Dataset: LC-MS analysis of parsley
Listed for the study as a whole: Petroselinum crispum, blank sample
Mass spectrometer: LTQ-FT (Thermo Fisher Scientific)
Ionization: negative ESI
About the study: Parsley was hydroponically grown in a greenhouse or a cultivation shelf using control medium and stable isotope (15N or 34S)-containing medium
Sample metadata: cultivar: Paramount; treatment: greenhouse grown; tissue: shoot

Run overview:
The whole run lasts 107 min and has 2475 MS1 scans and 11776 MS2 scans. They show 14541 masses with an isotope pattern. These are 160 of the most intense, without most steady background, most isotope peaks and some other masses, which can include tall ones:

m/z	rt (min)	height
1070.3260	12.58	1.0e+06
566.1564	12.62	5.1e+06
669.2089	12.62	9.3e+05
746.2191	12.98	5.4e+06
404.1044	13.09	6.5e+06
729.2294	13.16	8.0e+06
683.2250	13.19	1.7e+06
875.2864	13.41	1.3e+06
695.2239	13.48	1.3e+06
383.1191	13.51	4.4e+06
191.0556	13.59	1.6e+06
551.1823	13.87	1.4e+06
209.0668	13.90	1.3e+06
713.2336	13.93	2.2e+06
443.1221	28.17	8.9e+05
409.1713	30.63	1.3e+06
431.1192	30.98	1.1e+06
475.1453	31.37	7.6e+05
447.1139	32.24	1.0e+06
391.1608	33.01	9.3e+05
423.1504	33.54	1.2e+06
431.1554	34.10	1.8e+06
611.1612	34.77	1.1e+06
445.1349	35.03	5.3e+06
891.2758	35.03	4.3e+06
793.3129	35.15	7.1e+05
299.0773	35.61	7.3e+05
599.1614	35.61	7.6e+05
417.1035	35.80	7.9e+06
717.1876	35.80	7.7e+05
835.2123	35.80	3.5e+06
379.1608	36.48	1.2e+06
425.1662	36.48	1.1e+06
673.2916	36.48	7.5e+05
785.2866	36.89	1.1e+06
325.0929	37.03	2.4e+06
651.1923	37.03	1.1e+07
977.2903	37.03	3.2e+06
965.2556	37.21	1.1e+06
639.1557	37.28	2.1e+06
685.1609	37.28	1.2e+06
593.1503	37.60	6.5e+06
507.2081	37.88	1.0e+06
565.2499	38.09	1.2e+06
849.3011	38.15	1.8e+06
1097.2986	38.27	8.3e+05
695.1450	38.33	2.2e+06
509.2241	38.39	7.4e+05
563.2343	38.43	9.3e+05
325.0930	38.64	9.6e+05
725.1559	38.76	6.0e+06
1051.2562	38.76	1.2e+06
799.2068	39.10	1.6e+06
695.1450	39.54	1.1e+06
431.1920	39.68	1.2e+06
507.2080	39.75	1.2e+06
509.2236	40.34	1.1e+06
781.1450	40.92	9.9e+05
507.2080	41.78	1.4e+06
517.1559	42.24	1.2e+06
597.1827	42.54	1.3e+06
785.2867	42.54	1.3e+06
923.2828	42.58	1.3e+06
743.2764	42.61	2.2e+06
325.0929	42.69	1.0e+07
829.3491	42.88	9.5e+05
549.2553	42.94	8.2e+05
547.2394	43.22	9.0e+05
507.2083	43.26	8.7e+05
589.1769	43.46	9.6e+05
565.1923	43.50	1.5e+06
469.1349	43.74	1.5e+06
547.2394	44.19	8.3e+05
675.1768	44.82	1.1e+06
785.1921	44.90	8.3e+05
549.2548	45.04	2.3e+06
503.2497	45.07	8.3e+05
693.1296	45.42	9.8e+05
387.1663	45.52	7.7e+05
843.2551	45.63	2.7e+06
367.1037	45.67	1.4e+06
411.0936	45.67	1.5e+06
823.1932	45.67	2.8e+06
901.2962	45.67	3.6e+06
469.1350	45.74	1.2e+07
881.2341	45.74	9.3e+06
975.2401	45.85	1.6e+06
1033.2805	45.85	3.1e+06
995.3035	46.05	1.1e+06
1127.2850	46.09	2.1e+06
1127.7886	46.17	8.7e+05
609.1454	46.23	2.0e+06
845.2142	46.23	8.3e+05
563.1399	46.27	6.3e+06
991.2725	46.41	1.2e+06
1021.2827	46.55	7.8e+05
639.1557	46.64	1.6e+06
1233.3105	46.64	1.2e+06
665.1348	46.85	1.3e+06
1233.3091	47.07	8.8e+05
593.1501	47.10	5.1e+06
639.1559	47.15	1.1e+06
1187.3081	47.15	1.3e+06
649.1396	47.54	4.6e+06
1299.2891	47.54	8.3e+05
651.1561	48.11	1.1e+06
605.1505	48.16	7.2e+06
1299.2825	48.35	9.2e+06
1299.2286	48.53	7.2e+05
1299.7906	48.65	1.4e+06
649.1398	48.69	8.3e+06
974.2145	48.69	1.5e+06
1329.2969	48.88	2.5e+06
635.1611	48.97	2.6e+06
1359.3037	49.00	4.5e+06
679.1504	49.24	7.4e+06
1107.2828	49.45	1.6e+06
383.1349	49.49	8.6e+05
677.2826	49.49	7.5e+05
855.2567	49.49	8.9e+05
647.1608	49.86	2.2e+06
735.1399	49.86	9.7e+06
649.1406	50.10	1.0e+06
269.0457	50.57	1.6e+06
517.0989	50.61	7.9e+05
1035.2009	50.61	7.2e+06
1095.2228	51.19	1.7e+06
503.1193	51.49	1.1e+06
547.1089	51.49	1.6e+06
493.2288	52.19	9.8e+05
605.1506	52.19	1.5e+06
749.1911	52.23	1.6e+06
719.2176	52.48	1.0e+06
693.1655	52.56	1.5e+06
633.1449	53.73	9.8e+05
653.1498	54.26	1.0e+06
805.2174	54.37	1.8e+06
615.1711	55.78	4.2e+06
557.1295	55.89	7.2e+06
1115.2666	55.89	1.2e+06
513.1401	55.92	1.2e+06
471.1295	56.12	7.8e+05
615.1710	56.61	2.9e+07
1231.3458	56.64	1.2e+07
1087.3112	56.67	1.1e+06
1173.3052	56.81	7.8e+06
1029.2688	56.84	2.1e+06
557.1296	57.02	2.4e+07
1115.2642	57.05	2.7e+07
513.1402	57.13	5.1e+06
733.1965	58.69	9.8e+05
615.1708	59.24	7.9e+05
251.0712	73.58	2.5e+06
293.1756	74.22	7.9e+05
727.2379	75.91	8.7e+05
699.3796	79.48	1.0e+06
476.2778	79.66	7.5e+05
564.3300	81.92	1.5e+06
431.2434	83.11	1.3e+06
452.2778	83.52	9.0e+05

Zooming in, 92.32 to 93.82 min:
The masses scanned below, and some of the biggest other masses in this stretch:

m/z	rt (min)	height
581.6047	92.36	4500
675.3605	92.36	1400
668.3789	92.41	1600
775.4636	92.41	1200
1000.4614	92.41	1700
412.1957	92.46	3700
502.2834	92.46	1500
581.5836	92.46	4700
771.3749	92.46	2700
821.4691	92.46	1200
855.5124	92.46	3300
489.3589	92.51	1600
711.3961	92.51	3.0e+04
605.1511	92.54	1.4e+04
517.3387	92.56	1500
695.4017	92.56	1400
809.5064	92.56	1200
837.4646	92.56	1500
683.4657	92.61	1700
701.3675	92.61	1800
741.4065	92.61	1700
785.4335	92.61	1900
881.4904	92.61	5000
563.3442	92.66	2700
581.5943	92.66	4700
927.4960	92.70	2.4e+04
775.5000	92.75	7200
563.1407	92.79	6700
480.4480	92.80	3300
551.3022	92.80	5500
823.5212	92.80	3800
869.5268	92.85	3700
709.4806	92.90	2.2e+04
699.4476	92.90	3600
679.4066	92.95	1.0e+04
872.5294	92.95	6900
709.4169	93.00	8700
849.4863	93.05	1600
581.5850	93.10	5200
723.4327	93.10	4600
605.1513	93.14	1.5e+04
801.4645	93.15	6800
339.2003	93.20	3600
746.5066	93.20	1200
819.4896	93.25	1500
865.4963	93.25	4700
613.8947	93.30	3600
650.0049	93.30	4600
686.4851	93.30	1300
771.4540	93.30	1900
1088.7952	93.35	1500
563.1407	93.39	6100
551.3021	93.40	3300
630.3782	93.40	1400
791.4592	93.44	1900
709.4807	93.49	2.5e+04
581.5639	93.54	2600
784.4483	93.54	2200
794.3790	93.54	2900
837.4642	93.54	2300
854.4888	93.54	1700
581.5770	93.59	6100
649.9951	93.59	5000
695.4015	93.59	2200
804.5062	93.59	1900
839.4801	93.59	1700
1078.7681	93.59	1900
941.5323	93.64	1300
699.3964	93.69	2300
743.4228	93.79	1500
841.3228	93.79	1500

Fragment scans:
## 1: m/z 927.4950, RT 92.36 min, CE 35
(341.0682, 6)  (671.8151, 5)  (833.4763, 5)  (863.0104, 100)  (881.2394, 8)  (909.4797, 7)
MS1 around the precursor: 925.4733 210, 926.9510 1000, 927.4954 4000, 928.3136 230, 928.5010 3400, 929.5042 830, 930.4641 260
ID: Best ion formula, uncertain: C47H75O18-. Much of the strong signal is not assigned to this ion.

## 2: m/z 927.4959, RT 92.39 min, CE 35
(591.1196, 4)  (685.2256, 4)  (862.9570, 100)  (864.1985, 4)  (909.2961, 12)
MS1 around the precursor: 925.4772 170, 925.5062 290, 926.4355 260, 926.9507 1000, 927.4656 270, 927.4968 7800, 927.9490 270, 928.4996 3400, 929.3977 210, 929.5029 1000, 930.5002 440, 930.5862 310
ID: Best ion formula, uncertain: C47H75O18-. A better scan would help confirm this. Much of the strong signal is not assigned to this ion.

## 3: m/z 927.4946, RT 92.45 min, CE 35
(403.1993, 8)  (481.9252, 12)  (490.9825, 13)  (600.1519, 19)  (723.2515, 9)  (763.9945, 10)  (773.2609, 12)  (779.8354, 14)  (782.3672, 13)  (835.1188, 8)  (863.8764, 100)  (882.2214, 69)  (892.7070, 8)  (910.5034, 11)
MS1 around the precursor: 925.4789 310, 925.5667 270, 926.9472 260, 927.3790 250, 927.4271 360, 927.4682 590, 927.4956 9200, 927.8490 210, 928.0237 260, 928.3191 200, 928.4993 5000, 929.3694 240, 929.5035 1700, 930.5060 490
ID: Best ion formula, uncertain: C47H75O18-. Much of the strong signal is not assigned to this ion.

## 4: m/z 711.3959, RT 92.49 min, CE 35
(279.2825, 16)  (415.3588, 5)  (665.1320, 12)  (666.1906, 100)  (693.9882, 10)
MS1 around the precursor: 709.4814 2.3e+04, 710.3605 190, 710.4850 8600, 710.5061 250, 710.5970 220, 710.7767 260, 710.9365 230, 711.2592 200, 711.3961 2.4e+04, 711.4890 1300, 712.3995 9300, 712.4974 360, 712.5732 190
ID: Best ion formula, uncertain: C37H59O13-. Much of the strong signal is not assigned to this ion.

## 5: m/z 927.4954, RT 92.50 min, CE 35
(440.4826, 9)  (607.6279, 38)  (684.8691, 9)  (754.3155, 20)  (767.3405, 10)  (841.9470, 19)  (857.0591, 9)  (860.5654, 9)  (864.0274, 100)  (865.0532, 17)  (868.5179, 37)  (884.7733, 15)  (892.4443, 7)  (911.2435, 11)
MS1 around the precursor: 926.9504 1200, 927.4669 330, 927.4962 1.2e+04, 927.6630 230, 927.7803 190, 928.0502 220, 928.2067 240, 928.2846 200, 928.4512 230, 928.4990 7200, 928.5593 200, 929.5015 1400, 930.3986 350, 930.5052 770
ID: Best ion formula, uncertain: C47H75O18-. A better scan would help confirm this. Much of the strong signal is not assigned to this ion.

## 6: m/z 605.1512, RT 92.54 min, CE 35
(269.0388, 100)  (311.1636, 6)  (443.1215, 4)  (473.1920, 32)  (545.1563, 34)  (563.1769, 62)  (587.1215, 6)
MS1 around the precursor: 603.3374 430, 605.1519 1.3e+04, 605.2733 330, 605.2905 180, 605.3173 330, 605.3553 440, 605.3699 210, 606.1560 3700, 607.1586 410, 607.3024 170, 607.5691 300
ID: Best ion formula, uncertain: C28H29O15-.

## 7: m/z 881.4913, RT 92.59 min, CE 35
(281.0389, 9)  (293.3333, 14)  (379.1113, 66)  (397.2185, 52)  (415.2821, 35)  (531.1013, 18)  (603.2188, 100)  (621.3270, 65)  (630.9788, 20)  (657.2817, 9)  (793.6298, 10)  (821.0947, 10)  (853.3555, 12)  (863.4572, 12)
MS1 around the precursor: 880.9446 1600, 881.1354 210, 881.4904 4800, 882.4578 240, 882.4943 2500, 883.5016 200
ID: Best ion formula, uncertain: C46H73O16-. Another ion of the same compound would help confirm this. Estimated probability 0.62.
Assigned peaks: m/z 379.1113 C29H15O- | m/z 397.2185 C28H29O2- | m/z 531.1013 C21H23O16- | m/z 621.3270 C33H49O11-

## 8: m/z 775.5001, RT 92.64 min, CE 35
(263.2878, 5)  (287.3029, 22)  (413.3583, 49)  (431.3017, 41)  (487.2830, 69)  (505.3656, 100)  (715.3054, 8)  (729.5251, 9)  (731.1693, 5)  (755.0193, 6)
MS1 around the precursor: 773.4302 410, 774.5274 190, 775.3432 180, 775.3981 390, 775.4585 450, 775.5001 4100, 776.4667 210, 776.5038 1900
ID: Best ion formula, uncertain: C44H71O11-. A better scan would help confirm this.

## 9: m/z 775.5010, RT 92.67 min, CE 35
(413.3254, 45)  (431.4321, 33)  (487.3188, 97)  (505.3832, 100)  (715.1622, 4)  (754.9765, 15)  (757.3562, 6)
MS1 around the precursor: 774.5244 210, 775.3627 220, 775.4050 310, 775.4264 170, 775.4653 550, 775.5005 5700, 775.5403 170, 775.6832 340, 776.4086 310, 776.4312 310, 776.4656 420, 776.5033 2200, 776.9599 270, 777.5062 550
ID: Best ion formula, uncertain: C44H71O11-. A better scan would help confirm this. Much of the strong signal is not assigned to this ion.

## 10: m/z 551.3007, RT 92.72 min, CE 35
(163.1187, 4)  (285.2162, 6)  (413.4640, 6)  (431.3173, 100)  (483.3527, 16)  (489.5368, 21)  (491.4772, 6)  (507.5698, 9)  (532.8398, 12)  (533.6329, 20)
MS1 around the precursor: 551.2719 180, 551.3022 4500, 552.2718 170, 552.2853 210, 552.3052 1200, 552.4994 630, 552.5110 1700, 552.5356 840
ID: Formula candidates: C33H43O7- 0.22.

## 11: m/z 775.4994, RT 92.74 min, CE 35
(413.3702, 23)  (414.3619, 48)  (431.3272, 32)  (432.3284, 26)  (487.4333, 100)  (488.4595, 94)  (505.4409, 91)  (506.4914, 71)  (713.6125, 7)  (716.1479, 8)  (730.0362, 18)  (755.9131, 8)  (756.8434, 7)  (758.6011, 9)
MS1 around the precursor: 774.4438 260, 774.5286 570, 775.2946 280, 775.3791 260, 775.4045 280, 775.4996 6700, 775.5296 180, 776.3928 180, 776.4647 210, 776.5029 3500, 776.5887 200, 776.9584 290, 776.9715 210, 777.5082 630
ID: Best ion formula, uncertain: C44H71O11-. A better scan would help confirm this.

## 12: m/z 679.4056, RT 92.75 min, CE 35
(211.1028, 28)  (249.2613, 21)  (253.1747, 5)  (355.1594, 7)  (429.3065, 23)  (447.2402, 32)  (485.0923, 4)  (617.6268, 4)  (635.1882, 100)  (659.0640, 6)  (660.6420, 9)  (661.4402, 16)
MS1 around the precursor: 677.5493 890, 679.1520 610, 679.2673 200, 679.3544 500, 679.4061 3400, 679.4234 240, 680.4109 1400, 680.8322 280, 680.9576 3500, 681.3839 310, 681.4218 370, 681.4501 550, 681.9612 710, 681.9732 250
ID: Best ion formula, uncertain: C37H59O11-. Much of the strong signal is not assigned to this ion.

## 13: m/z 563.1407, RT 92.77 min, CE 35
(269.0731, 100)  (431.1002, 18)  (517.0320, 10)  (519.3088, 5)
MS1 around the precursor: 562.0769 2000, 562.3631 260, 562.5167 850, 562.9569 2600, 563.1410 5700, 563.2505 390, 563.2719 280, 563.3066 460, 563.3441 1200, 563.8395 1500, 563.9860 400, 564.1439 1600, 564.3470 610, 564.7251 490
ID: Best ion formula, uncertain: C26H27O14-. A better scan would help confirm this. Much of the strong signal is not assigned to this ion. The spectrum may be mixed.

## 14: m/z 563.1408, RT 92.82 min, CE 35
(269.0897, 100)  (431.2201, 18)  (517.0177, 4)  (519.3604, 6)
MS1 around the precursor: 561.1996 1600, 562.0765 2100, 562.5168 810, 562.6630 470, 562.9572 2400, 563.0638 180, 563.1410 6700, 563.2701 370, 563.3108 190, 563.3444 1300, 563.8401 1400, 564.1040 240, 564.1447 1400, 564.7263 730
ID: Best ion formula, uncertain: C26H27O14-. A better scan would help confirm this. The spectrum may be mixed.

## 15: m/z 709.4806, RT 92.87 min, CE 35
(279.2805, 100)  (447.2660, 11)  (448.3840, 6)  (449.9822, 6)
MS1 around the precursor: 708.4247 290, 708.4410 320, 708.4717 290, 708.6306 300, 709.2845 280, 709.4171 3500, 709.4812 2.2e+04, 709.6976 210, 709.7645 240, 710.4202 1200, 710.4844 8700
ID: Best ion formula, uncertain: C40H70O8P-. A better scan would help confirm this. Much of the strong signal is not assigned to this ion.

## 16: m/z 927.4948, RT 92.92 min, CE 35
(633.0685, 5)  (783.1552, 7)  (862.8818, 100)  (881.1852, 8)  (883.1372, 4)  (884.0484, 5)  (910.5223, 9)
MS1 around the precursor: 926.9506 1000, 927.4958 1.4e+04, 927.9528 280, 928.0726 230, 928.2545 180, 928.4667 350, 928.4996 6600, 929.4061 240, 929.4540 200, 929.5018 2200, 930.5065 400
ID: Best ion formula, uncertain: C47H75O18-. A better scan would help confirm this. Much of the strong signal is not assigned to this ion.

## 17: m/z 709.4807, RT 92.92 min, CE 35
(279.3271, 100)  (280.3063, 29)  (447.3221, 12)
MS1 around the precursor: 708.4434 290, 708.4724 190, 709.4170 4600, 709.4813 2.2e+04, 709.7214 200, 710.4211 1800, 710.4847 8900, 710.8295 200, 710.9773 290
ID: Best ion formula, uncertain: C40H70O8P-. A better scan would help confirm this. Much of the strong signal is not assigned to this ion.

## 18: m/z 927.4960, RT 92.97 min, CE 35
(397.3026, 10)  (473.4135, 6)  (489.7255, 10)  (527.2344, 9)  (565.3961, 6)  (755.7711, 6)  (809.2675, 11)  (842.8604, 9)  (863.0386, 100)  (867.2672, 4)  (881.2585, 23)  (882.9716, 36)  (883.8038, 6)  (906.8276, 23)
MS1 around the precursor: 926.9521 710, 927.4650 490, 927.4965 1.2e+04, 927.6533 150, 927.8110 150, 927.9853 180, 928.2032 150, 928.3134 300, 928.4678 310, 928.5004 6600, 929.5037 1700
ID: Best ion formula, uncertain: C47H75O18-. A better scan would help confirm this. Much of the strong signal is not assigned to this ion.

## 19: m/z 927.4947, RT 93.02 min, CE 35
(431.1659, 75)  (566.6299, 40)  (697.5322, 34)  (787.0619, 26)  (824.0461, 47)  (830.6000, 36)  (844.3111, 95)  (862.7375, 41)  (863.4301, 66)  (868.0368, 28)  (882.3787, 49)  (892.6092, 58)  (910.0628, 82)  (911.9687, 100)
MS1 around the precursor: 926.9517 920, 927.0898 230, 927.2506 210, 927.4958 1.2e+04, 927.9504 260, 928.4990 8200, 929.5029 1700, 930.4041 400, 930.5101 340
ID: Best ion formula, uncertain: C47H75O18-. A better scan would help confirm this. Much of the strong signal is not assigned to this ion.

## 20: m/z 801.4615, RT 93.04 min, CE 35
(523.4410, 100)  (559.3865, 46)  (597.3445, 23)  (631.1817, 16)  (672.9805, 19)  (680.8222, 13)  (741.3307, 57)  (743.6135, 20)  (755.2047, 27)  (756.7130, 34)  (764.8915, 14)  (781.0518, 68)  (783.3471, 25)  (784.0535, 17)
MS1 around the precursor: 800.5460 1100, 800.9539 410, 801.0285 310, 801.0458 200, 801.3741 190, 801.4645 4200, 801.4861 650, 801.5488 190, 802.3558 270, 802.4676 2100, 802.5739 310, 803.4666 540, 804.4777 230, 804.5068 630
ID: Best ion formula, uncertain: C41H69O15-. A better scan would help confirm this. Much of the strong signal is not assigned to this ion.

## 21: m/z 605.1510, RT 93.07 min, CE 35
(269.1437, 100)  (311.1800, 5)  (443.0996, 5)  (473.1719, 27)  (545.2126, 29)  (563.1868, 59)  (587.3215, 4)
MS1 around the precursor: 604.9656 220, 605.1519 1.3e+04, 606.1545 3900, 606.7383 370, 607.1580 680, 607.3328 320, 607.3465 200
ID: Best ion formula, uncertain: C28H29O15-. A better scan would help confirm this. Much of the strong signal is not assigned to this ion.

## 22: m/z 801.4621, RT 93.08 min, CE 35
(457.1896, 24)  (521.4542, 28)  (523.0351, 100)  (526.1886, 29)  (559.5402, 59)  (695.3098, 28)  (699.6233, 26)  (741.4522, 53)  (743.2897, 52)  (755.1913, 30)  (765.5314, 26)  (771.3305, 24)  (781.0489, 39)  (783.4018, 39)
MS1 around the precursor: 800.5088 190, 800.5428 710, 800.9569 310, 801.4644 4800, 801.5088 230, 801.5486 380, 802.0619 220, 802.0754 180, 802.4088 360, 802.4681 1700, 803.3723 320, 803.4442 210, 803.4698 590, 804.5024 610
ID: Best ion formula, uncertain: C41H69O15-. A better scan would help confirm this. Much of the strong signal is not assigned to this ion.

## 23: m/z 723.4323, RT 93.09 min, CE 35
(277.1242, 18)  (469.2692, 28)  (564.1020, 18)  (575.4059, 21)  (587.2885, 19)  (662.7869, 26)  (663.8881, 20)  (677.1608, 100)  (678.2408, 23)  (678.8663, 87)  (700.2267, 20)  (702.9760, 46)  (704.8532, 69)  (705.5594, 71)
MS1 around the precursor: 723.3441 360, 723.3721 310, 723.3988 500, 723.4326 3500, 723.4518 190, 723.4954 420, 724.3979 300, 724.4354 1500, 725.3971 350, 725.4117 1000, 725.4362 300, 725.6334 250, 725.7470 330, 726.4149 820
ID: Best ion formula, uncertain: C39H63O12-. Much of the strong signal is not assigned to this ion.

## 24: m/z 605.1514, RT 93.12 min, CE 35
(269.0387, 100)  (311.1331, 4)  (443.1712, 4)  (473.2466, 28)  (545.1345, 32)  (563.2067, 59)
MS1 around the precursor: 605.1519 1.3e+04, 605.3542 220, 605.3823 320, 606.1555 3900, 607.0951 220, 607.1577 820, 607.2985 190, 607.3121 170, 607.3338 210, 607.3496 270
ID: Best ion formula, uncertain: C28H29O15-. A better scan would help confirm this.

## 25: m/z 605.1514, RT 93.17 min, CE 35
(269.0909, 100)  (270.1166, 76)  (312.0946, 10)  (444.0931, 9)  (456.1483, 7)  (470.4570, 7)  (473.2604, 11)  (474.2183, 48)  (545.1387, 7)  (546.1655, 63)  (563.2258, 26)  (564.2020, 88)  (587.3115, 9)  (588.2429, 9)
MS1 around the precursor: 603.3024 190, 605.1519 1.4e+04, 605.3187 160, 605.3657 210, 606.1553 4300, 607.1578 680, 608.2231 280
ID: Best ion formula, uncertain: C28H29O15-. A better scan would help confirm this. Much of the strong signal is not assigned to this ion.

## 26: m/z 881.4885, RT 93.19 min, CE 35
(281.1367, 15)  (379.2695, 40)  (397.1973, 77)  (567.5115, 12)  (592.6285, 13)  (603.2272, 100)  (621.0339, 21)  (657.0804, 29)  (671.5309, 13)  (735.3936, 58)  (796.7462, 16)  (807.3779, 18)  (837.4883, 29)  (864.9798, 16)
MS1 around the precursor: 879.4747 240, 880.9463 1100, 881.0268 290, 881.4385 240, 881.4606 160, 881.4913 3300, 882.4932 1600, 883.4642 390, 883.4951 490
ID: Best ion formula, uncertain: C46H73O16-. Another ion of the same compound would help confirm this. Estimated probability 0.72.
Assigned peaks: m/z 379.2695 C19H39O7- | m/z 397.1973 C31H25- | m/z 603.2272 C27H39O15- | m/z 735.3936 C39H59O13-

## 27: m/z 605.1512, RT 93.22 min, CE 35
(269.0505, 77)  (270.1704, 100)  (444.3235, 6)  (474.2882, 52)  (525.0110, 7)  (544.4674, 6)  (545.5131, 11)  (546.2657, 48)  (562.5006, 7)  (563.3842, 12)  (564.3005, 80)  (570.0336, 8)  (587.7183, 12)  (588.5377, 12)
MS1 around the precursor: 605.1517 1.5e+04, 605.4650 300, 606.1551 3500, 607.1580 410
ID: Best ion formula, uncertain: C28H29O15-. Much of the strong signal is not assigned to this ion.

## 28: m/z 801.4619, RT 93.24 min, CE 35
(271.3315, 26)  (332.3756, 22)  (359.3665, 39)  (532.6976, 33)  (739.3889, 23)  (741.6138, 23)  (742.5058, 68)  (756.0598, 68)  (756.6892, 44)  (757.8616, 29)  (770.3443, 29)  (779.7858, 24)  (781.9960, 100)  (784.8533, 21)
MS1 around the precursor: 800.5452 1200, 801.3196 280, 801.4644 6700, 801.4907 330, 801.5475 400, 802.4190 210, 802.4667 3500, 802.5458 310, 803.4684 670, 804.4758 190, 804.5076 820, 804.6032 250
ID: Best ion formula, uncertain: C41H69O15-. A better scan would help confirm this. Much of the strong signal is not assigned to this ion.

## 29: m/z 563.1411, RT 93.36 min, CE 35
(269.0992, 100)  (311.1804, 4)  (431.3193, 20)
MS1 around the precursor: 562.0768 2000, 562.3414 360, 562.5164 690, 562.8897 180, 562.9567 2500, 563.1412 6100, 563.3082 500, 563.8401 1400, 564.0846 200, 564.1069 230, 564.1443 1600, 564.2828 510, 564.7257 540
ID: Composition C26H27O14-; not identified further. A better scan would help confirm this. The spectrum may be mixed.

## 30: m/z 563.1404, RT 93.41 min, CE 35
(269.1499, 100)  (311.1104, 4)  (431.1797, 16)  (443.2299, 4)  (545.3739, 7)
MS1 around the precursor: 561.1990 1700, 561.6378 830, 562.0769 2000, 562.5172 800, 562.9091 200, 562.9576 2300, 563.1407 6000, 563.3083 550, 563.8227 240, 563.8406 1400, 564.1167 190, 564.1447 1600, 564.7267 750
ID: Composition C26H27O14-; not identified further. A better scan would help confirm this. Much of the strong signal is not assigned to this ion.

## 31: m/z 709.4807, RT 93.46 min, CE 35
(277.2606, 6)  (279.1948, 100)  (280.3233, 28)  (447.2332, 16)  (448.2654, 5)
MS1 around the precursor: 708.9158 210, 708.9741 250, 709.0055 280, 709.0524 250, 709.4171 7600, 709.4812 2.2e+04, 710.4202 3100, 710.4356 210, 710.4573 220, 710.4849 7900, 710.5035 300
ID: Best ion formula, uncertain: C40H70O8P-. A better scan would help confirm this.

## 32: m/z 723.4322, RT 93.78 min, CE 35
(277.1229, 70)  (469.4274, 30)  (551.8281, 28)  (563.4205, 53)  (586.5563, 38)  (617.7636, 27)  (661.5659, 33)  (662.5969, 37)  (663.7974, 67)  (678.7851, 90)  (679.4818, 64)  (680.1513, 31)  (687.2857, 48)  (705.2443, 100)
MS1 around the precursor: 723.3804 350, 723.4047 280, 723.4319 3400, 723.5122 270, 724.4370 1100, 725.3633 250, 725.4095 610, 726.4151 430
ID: Best ion formula, uncertain: C39H63O12-. Much of the strong signal is not assigned to this ion.

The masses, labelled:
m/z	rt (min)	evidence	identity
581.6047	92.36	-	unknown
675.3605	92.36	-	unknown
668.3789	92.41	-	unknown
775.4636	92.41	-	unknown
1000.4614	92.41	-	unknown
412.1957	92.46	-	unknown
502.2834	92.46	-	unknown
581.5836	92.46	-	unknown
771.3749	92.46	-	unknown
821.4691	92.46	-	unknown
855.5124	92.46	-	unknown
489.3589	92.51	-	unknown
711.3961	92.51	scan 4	tentatively C37H59O13- (the spectrum may be mixed)
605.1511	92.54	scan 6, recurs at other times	tentatively C28H29O15- (perhaps background, or a peak's tail)
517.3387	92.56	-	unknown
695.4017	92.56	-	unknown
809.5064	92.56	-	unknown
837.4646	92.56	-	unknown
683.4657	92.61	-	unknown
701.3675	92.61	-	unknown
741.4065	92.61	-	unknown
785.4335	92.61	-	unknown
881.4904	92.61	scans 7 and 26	tentatively C46H73O16-
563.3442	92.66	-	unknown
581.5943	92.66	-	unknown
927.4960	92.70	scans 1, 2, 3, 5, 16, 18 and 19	tentatively C47H75O18- (the spectrum may be mixed)
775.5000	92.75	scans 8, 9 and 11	tentatively C44H71O11-
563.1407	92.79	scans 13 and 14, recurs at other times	tentatively C26H27O14- (the spectrum may be mixed) (perhaps background, or a peak's tail)
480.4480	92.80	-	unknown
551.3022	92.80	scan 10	unknown
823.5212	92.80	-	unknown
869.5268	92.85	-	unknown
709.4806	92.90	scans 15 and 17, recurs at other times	tentatively C40H70O8P- (the spectrum may be mixed) (perhaps background, or a peak's tail)
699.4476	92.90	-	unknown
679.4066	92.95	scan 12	tentatively C37H59O11- (the spectrum may be mixed)
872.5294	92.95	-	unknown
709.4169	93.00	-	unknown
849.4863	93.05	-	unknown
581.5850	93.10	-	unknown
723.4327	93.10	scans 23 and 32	tentatively C39H63O12- (the spectrum may be mixed)
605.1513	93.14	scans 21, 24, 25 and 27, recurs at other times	tentatively C28H29O15- (the spectrum may be mixed) (perhaps background, or a peak's tail)
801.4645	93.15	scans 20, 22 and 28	tentatively C41H69O15- (the spectrum may be mixed)
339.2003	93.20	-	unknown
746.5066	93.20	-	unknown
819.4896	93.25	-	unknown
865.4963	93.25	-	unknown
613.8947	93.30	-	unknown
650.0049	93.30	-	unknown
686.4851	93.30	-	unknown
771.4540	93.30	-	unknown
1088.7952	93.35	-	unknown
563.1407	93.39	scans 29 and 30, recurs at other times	probably C26H27O14- (the spectrum may be mixed) (perhaps background, or a peak's tail)
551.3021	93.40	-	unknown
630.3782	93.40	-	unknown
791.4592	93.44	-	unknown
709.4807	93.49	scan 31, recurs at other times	tentatively C40H70O8P- (perhaps background, or a peak's tail)
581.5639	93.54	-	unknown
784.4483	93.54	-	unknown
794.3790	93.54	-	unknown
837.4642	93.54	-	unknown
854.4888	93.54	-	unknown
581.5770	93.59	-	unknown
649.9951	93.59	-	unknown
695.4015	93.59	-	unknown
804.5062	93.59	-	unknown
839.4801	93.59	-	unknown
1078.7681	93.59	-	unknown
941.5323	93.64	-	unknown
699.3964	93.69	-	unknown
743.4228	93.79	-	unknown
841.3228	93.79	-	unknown